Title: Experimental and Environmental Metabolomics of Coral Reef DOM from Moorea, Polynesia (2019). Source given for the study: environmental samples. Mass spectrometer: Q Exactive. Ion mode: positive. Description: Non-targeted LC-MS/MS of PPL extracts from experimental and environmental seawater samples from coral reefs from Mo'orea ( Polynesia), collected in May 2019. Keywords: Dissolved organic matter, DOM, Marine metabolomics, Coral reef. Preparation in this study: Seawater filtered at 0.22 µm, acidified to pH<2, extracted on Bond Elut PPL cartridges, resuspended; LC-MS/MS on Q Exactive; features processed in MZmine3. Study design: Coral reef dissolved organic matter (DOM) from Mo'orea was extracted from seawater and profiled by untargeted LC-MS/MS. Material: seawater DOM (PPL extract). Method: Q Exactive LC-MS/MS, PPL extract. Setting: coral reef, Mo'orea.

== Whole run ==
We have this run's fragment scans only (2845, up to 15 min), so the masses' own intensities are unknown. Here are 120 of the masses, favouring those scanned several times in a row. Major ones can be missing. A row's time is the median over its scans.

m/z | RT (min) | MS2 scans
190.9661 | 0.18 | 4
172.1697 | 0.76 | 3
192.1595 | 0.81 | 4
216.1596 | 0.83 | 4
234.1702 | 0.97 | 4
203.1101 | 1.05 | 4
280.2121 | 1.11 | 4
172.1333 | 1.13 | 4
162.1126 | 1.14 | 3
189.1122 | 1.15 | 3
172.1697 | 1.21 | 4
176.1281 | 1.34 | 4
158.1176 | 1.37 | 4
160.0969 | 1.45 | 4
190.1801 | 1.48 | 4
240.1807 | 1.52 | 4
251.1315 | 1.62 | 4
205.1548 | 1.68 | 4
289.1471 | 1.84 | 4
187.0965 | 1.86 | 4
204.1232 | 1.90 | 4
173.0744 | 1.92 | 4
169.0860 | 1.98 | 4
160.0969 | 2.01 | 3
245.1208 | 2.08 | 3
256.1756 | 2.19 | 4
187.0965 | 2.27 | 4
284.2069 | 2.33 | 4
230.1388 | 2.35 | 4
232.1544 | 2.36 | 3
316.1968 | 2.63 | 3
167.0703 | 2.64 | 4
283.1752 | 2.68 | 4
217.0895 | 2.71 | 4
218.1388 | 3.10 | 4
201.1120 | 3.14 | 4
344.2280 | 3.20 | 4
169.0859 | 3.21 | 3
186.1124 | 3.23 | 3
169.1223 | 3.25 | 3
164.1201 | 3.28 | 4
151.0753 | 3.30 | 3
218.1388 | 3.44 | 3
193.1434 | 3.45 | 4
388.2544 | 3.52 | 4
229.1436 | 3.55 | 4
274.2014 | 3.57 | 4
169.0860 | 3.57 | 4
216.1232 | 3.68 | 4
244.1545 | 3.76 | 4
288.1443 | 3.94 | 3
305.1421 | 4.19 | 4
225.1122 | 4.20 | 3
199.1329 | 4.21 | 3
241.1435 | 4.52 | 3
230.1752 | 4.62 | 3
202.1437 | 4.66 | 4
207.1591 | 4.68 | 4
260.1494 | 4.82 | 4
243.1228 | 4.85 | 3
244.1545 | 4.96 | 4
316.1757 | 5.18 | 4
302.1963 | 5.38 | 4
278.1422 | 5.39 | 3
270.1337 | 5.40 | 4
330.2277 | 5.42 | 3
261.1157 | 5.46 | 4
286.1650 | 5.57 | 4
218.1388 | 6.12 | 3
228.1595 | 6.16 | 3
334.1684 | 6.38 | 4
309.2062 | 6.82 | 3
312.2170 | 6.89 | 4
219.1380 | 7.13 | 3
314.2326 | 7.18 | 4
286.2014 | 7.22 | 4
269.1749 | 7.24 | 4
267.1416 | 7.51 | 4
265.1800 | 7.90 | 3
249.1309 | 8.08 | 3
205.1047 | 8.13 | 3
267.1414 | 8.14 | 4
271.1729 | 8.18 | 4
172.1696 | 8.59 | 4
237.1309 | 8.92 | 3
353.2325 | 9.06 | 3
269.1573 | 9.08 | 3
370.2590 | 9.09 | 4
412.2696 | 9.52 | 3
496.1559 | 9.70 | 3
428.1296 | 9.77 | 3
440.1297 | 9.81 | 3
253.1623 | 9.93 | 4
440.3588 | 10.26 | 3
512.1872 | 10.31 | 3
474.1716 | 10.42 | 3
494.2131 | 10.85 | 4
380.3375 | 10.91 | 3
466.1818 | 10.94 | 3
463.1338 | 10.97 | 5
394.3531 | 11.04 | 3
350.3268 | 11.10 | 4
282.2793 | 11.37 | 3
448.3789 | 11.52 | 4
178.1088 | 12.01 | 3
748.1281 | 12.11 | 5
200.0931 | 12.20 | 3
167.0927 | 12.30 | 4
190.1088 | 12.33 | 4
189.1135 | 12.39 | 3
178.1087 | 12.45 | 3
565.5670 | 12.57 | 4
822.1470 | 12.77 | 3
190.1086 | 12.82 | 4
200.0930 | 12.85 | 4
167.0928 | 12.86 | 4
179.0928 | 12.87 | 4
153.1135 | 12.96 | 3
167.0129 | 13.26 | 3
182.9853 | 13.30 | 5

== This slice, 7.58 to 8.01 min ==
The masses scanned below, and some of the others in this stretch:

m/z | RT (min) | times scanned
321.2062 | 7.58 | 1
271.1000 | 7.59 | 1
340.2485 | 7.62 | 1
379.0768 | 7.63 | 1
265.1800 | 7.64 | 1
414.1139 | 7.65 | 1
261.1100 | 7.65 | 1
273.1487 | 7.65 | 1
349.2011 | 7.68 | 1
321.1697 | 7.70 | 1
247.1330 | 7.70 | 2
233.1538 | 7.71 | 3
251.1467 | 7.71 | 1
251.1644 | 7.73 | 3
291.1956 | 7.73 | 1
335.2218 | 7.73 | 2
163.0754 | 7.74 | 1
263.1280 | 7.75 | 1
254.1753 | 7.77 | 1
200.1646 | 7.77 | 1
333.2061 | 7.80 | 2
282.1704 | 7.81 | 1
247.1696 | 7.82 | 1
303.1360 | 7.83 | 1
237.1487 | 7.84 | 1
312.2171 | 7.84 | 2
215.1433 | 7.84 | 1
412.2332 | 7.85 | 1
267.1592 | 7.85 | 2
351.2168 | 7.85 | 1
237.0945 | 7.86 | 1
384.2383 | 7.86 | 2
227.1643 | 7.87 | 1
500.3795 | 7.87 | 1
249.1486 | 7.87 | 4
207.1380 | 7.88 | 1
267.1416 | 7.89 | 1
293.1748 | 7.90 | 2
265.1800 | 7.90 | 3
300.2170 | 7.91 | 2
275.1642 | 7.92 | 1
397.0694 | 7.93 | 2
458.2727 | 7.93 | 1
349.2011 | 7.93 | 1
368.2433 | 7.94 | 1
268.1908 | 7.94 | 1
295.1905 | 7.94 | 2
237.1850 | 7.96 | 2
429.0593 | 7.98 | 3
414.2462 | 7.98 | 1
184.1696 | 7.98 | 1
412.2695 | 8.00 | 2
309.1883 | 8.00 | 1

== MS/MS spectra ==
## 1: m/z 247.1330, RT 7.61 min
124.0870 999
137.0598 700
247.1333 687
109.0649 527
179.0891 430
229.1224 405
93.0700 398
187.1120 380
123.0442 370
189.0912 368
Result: The ion is C15H19O3+.
Peak formulas, by exact mass: 247.1333: precursor | 229.1224: C15H17O2+ | 189.0912: C12H13O2+ | 187.1120: C13H15O+ | 137.0598: C8H9O2+ | 123.0442: C7H7O2+ | 109.0649: C7H9O+ | 93.0700: C7H9+

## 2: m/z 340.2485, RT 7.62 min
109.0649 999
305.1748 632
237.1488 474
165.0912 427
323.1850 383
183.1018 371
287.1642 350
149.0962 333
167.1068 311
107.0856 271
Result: Ion C19H34NO4+, likely [M+NH4]+ of C19H30O4; structure open.
Peak formulas, by exact mass: 237.1488: C14H21O3+ | 183.1018: C10H15O3+ | 167.1068: C10H15O2+ | 165.0912: C10H13O2+ | 109.0649: C7H9O+ | 107.0856: C8H11+

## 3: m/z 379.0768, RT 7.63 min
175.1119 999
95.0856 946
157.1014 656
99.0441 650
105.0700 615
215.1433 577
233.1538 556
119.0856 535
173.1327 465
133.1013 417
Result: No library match. Candidate ion formulas, none certain: C19H20ClO4S+ 0.11. Small ions: 173.1327 C13H17+, 157.1014 C12H13+, 119.0856 C9H11+, 105.0700 C8H9+, 99.0441 C5H7O2+, 95.0856 C7H11+.

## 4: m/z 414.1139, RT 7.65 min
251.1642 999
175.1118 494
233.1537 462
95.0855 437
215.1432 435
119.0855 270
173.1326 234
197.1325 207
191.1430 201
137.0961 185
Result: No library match. Candidate ion formulas, none certain: C19H25ClNO5S+ 0.12. Small ions: 173.1326 C13H17+, 137.0961 C9H13O+, 119.0855 C9H11+, 95.0855 C7H11+.

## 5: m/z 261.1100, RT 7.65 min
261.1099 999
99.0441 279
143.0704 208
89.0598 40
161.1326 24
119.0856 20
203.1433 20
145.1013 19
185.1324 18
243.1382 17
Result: Ion C13H18NaO4+, likely [M+Na]+ of C13H18O4; structure open.
Peak formulas, by exact mass: 261.1099: precursor | 143.0704: C7H11O3+ | 119.0856: C9H11+ | 99.0441: C5H7O2+ | 89.0598: C4H9O2+

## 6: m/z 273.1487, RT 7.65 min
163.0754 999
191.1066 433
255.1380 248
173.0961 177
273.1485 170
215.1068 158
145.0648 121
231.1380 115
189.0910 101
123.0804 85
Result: The ion is C17H21O3+.
Peak formulas, by exact mass: 273.1485: precursor | 255.1380: C17H19O2+ | 231.1380: C15H19O2+ | 215.1068: C14H15O2+ | 191.1066: C12H15O2+ | 189.0910: C12H13O2+ | 173.0961: C12H13O+ | 163.0754: C10H11O2+ | 145.0648: C10H9O+

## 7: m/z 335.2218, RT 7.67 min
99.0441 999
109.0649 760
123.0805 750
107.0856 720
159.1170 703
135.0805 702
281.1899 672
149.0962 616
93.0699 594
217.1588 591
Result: Ion C20H31O4+, likely [M+H]+ of C20H30O4; structure open.
Peak formulas, by exact mass: 281.1899: C20H25O+ | 217.1588: C15H21O+ | 159.1170: C12H15+ | 109.0649: C7H9O+ | 107.0856: C8H11+ | 99.0441: C5H7O2+ | 93.0699: C7H9+

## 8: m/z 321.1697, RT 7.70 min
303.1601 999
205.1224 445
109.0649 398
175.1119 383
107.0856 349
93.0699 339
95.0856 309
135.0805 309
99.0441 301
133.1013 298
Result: The ion is C18H25O5+.
Peak formulas, by exact mass: 303.1601: C18H23O4+ | 205.1224: C13H17O2+ | 175.1119: C12H15O+ | 109.0649: C7H9O+ | 107.0856: C8H11+ | 99.0441: C5H7O2+ | 95.0856: C7H11+ | 93.0699: C7H9+

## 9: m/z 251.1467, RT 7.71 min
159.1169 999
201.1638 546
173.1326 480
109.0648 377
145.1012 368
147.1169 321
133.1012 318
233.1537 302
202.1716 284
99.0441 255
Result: Best ion formula, uncertain: C15H23OS+. This ion alone may not settle the call.
Peak formulas, by exact mass: 202.1716: C15H22+• | 201.1638: C15H21+ | 173.1326: C13H17+ | 159.1169: C12H15+ | 147.1169: C11H15+ | 109.0648: C7H9O+

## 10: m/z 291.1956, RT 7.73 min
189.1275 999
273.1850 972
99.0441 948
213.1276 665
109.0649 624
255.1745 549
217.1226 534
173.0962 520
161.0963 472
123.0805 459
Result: The ion is C18H27O3+.
Peak formulas, by exact mass: 273.1850: C18H25O2+ | 255.1745: C18H23O+ | 217.1226: C14H17O2+ | 213.1276: C15H17O+ | 189.1275: C13H17O+ | 173.0962: C12H13O+ | 161.0963: C11H13O+ | 109.0649: C7H9O+ | 99.0441: C5H7O2+

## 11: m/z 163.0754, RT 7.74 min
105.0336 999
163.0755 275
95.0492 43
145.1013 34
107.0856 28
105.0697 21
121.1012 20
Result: The ion is C10H11O2+.
Peak formulas, by exact mass: 163.0755: precursor | 105.0336: C7H5O+ | 95.0492: C6H7O+

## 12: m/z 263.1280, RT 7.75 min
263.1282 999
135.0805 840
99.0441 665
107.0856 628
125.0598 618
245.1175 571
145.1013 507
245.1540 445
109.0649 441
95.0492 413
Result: The ion is C15H19O4+.
Peak formulas, by exact mass: 263.1282: precursor | 245.1175: C15H17O3+ | 125.0598: C7H9O2+ | 109.0649: C7H9O+ | 107.0856: C8H11+ | 99.0441: C5H7O2+ | 95.0492: C6H7O+

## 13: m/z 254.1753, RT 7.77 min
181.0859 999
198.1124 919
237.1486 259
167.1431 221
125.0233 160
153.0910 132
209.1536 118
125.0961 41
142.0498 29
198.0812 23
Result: The ion is C14H24NO3+.
Peak formulas, by exact mass: 237.1486: C14H21O3+ | 209.1536: C13H21O2+ | 198.1124: C10H16NO3+ | 181.0859: C10H13O3+ | 167.1431: C11H19O+ | 153.0910: C9H13O2+ | 125.0961: C8H13O+ | 125.0233: C6H5O3+

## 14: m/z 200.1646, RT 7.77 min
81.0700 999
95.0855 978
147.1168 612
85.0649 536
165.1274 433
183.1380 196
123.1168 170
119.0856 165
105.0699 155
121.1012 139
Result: The ion is C11H22NO2+.
Peak formulas, by exact mass: 183.1380: C11H19O2+ | 165.1274: C11H17O+ | 147.1168: C11H15+ | 123.1168: C9H15+ | 119.0856: C9H11+ | 105.0699: C8H9+ | 95.0855: C7H11+ | 85.0649: C5H9O+ | 81.0700: C6H9+

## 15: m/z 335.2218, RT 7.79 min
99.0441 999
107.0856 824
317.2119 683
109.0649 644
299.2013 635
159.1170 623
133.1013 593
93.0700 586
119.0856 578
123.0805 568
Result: Ion C20H31O4+, likely [M+H]+ of C20H30O4; structure open.
Peak formulas, by exact mass: 317.2119: C20H29O3+ | 299.2013: C20H27O2+ | 159.1170: C12H15+ | 119.0856: C9H11+ | 109.0649: C7H9O+ | 107.0856: C8H11+ | 99.0441: C5H7O2+ | 93.0700: C7H9+

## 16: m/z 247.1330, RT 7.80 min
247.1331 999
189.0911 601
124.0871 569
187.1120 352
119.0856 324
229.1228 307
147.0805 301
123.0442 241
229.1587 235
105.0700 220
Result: The ion is C15H19O3+.
Peak formulas, by exact mass: 247.1331: precursor | 229.1228: C15H17O2+ | 189.0911: C12H13O2+ | 187.1120: C13H15O+ | 147.0805: C10H11O+ | 123.0442: C7H7O2+ | 119.0856: C9H11+ | 105.0700: C8H9+

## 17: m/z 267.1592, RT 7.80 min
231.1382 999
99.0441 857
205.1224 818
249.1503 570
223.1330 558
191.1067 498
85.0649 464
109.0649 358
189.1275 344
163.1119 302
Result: The ion is C15H23O4+.
Peak formulas, by exact mass: 231.1382: C15H19O2+ | 223.1330: C13H19O3+ | 205.1224: C13H17O2+ | 191.1067: C12H15O2+ | 189.1275: C13H17O+ | 163.1119: C11H15O+ | 109.0649: C7H9O+ | 99.0441: C5H7O2+ | 85.0649: C5H9O+

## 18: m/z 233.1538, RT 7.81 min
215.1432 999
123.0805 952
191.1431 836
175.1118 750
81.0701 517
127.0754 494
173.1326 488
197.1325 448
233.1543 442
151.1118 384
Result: The ion is C15H21O2+.
Peak formulas, by exact mass: 233.1543: precursor | 215.1432: C15H19O+ | 197.1325: C15H17+ | 191.1431: C13H19O+ | 175.1118: C12H15O+ | 173.1326: C13H17+ | 151.1118: C10H15O+ | 127.0754: C7H11O2+ | 81.0701: C6H9+

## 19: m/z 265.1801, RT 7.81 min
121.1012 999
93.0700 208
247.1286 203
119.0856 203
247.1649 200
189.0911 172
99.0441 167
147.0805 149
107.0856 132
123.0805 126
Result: The ion is C16H25O3+.
Peak formulas, by exact mass: 147.0805: C10H11O+ | 119.0856: C9H11+ | 107.0856: C8H11+ | 99.0441: C5H7O2+ | 93.0700: C7H9+

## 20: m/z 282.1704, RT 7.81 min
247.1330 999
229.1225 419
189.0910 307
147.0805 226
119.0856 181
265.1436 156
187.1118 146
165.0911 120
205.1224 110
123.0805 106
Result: Ion C15H24NO4+, likely [M+NH4]+ of C15H20O4; structure open.
Peak formulas, by exact mass: 265.1436: C15H21O4+ | 247.1330: C15H19O3+ | 229.1225: C15H17O2+ | 205.1224: C13H17O2+ | 189.0910: C12H13O2+ | 187.1118: C13H15O+ | 165.0911: C10H13O2+ | 147.0805: C10H11O+ | 119.0856: C9H11+

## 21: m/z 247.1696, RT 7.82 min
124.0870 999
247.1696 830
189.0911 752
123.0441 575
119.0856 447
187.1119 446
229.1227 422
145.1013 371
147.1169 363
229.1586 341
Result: The ion is C16H23O2+.
Peak formulas, by exact mass: 247.1696: precursor | 229.1586: C16H21O+ | 189.0911: C12H13O2+ | 187.1119: C13H15O+ | 147.1169: C11H15+ | 123.0441: C7H7O2+ | 119.0856: C9H11+

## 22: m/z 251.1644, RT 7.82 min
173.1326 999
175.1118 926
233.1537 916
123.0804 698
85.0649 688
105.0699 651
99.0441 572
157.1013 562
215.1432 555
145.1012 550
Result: Ion C15H23O3+, likely [M+H]+ of C15H22O3; structure open.
Peak formulas, by exact mass: 233.1537: C15H21O2+ | 215.1432: C15H19O+ | 175.1118: C12H15O+ | 173.1326: C13H17+ | 157.1013: C12H13+ | 105.0699: C8H9+ | 99.0441: C5H7O2+ | 85.0649: C5H9O+

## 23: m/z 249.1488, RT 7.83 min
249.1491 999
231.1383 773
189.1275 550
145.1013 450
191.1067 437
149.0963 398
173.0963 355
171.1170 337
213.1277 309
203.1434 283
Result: The ion is C15H21O3+.
Peak formulas, by exact mass: 249.1491: precursor | 231.1383: C15H19O2+ | 213.1277: C15H17O+ | 203.1434: C14H19O+ | 191.1067: C12H15O2+ | 189.1275: C13H17O+ | 173.0963: C12H13O+ | 171.1170: C13H15+

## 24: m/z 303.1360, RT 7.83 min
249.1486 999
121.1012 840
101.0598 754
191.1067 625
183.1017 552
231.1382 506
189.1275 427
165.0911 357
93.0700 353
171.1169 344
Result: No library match. No formula scored well. Small ions: 171.1169 C13H15+, 165.0911 C10H13O2+, 101.0598 C5H9O2+, 93.0700 C7H9+.

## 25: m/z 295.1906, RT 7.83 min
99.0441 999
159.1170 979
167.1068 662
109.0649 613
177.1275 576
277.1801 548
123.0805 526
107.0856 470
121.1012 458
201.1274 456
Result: The ion is C17H27O4+.
Peak formulas, by exact mass: 277.1801: C17H25O3+ | 201.1274: C14H17O+ | 177.1275: C12H17O+ | 167.1068: C10H15O2+ | 159.1170: C12H15+ | 109.0649: C7H9O+ | 107.0856: C8H11+ | 99.0441: C5H7O2+

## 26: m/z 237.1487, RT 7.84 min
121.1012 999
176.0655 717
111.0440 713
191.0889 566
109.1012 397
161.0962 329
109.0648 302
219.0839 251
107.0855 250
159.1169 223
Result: The ion is C14H21O3+.
Peak formulas, by exact mass: 161.0962: C11H13O+ | 159.1169: C12H15+ | 111.0440: C6H7O2+ | 109.1012: C8H13+ | 109.0648: C7H9O+ | 107.0855: C8H11+

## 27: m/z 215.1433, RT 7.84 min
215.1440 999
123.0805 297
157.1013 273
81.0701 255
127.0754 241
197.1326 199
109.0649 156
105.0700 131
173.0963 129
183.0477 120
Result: The ion is C15H19O+.
Peak formulas, by exact mass: 215.1440: precursor | 197.1326: C15H17+ | 173.0963: C12H13O+ | 157.1013: C12H13+ | 109.0649: C7H9O+ | 105.0700: C8H9+ | 81.0701: C6H9+

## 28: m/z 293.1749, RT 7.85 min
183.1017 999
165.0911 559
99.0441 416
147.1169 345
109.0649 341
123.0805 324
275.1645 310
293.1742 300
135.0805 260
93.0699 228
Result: The ion is C17H25O4+.
Peak formulas, by exact mass: 293.1742: precursor | 275.1645: C17H23O3+ | 183.1017: C10H15O3+ | 165.0911: C10H13O2+ | 147.1169: C11H15+ | 109.0649: C7H9O+ | 99.0441: C5H7O2+ | 93.0699: C7H9+

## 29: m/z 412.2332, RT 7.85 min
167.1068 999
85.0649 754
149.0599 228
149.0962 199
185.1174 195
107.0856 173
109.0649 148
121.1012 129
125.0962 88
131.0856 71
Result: The ion is C21H34NO7+.
Peak formulas, by exact mass: 185.1174: C10H17O3+ | 167.1068: C10H15O2+ | 149.0599: C9H9O2+ | 131.0856: C10H11+ | 125.0962: C8H13O+ | 109.0649: C7H9O+ | 107.0856: C8H11+ | 85.0649: C5H9O+

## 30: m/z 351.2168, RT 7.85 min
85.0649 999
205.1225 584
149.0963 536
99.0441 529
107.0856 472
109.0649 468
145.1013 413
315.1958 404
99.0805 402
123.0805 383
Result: The ion is C20H31O5+.
Peak formulas, by exact mass: 315.1958: C20H27O3+ | 205.1225: C13H17O2+ | 109.0649: C7H9O+ | 107.0856: C8H11+ | 99.0805: C6H11O+ | 99.0441: C5H7O2+ | 85.0649: C5H9O+

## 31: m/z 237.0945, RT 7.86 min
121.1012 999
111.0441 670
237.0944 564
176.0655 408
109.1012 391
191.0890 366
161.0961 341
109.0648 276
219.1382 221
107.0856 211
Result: The ion is C13H17O2S+.
Peak formulas, by exact mass: 237.0944: precursor | 191.0890: C12H15S+ | 176.0655: C11H12S+• | 161.0961: C11H13O+ | 111.0441: C6H7O2+ | 109.1012: C8H13+ | 109.0648: C7H9O+ | 107.0856: C8H11+

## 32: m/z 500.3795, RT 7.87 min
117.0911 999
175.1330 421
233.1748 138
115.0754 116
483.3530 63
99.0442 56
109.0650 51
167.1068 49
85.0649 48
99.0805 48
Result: [M+NH4]+ of C24H50O9, probably PPG (8), CC(O)COC(C)COC(C)COC(C)COC(C)COC(C)COC(C)COC(C)CO. Class: Organooxygen compounds.
Peak formulas, by exact mass: 483.3530: C24H51O9+ | 233.1748: C12H25O4+ | 175.1330: C9H19O3+ | 167.1068: C10H15O2+ | 117.0911: C6H13O2+ | 115.0754: C6H11O2+ | 109.0650: C7H9O+ | 99.0805: C6H11O+ | 99.0442: C5H7O2+ | 85.0649: C5H9O+
Ranked candidates for C24H50O9 [M+NH4]+: PPG (8), CC(O)COC(C)COC(C)COC(C)COC(C)COC(C)COC(C)COC(C)CO (73%) | OCCCOCCCOCCCOCCCOCCCOCCCOCCCOCCCO (5%) | CC(O)COC(C)COC(C)COC(C)COCC(C)OCC(C)OCC(C)OCC(C)O (4%) | not listed (18%)

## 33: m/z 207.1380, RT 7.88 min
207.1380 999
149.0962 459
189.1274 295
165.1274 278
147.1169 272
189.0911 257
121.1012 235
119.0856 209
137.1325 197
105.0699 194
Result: The ion is C13H19O2+.
Peak formulas, by exact mass: 207.1380: precursor | 189.1274: C13H17O+ | 165.1274: C11H17O+ | 147.1169: C11H15+ | 137.1325: C10H17+ | 119.0856: C9H11+ | 105.0699: C8H9+

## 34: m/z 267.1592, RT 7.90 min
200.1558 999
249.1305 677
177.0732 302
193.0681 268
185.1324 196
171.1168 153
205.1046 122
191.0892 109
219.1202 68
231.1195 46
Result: The ion is C15H23O4+. This ion alone may not settle the call. Some main peaks are unassigned, so the spectrum may be mixed.

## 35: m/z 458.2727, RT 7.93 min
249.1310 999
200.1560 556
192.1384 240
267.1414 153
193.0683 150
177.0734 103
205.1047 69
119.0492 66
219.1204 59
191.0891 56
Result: Best ion formula, uncertain: C27H40NO3S+.
Peak formulas, by exact mass: 267.1414: C15H23O2S+ | 249.1310: C15H21OS+ | 219.1204: C14H19S+ | 205.1047: C13H17S+ | 200.1560: C15H20+• | 193.0683: C11H13OS+ | 192.1384: C12H18NO+ | 191.0891: C12H15S+ | 177.0734: C11H13S+ | 119.0492: C8H7O+

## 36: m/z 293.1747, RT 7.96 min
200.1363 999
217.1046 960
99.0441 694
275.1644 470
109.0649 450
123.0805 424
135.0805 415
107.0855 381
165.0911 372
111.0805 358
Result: The ion is C17H25O4+.
Peak formulas, by exact mass: 275.1644: C17H23O3+ | 165.0911: C10H13O2+ | 111.0805: C7H11O+ | 109.0649: C7H9O+ | 107.0855: C8H11+ | 99.0441: C5H7O2+

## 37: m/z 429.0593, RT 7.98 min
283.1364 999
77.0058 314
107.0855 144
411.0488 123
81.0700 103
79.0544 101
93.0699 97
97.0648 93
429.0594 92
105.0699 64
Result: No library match. Candidate ion formulas, none certain: C22H19Cl2N2OS+ 0.39. Precursor loses H2O to 411.0488. Small ions: 107.0855 C8H11+, 105.0699 C8H9+, 97.0648 C6H9O+, 93.0699 C7H9+, 81.0700 C6H9+, 79.0544 C6H7+.

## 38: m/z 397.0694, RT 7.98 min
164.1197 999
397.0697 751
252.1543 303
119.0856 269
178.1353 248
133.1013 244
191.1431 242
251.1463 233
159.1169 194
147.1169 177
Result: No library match. No formula scored well. Small ions: 159.1169 C12H15+, 147.1169 C11H15+, 119.0856 C9H11+.

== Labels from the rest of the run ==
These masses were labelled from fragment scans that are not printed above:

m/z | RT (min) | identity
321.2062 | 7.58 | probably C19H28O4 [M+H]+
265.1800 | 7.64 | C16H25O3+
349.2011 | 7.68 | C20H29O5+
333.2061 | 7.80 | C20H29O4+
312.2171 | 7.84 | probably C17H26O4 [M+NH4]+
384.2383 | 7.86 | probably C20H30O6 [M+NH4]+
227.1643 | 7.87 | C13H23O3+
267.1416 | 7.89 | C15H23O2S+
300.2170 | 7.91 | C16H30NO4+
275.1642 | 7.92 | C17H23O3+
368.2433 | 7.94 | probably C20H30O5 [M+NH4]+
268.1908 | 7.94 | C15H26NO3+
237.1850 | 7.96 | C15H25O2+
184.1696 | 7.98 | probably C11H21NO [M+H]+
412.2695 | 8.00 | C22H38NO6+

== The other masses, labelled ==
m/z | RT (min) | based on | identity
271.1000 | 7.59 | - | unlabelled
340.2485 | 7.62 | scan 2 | probably C19H30O4 [M+NH4]+
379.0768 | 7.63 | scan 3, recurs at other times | unlabelled (perhaps background, or a peak's tail)
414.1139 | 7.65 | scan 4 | unlabelled
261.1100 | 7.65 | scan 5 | probably C13H18O4 [M+Na]+
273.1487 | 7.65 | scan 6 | C17H21O3+
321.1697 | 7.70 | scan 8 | C18H25O5+
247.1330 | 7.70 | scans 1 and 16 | C15H19O3+
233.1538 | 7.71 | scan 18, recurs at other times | C15H21O2+ (perhaps background, or a peak's tail)
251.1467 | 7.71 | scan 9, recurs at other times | tentatively C15H23OS+ (perhaps background, or a peak's tail)
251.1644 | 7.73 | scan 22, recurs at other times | probably C15H22O3 [M+H]+ (perhaps background, or a peak's tail)
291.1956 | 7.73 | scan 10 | C18H27O3+
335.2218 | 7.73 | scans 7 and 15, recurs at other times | probably C20H30O4 [M+H]+ (perhaps background, or a peak's tail)
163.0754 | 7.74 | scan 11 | C10H11O2+
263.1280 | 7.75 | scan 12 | C15H19O4+
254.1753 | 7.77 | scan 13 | C14H24NO3+
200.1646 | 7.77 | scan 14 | C11H22NO2+
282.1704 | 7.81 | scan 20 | probably C15H20O4 [M+NH4]+
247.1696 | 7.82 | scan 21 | C16H23O2+
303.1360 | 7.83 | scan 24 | unlabelled
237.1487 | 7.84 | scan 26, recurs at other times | C14H21O3+ (perhaps background, or a peak's tail)
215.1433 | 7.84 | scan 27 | C15H19O+
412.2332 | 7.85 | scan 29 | C21H34NO7+
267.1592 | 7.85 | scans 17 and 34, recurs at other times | C15H23O4+ (perhaps background, or a peak's tail)
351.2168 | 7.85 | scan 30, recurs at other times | C20H31O5+ (perhaps background, or a peak's tail)
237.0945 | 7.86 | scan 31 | C13H17O2S+
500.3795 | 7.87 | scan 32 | likely PPG (8), C24H50O9 [M+NH4]+, usually a lab contaminant
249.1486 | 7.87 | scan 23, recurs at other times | C15H21O3+ (perhaps background, or a peak's tail)
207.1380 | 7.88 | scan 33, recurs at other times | C13H19O2+ (perhaps background, or a peak's tail)
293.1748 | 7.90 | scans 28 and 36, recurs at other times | C17H25O4+ (perhaps background, or a peak's tail)
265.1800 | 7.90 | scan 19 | C16H25O3+
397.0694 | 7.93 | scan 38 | unlabelled
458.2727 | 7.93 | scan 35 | tentatively C27H40NO3S+
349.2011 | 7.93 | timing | probably [M+H-H2O]+ of the molecule that gives 384.2383 (C20H30O6)
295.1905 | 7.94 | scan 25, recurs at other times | C17H27O4+ (perhaps background, or a peak's tail)
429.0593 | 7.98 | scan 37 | unlabelled
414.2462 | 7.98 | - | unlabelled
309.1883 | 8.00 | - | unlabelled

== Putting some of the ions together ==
- At 7.86 min, 2 masses probably come from one molecule, C20H30O6: 384.2383 [M+NH4]+ and 349.2011 [M+H-H2O]+.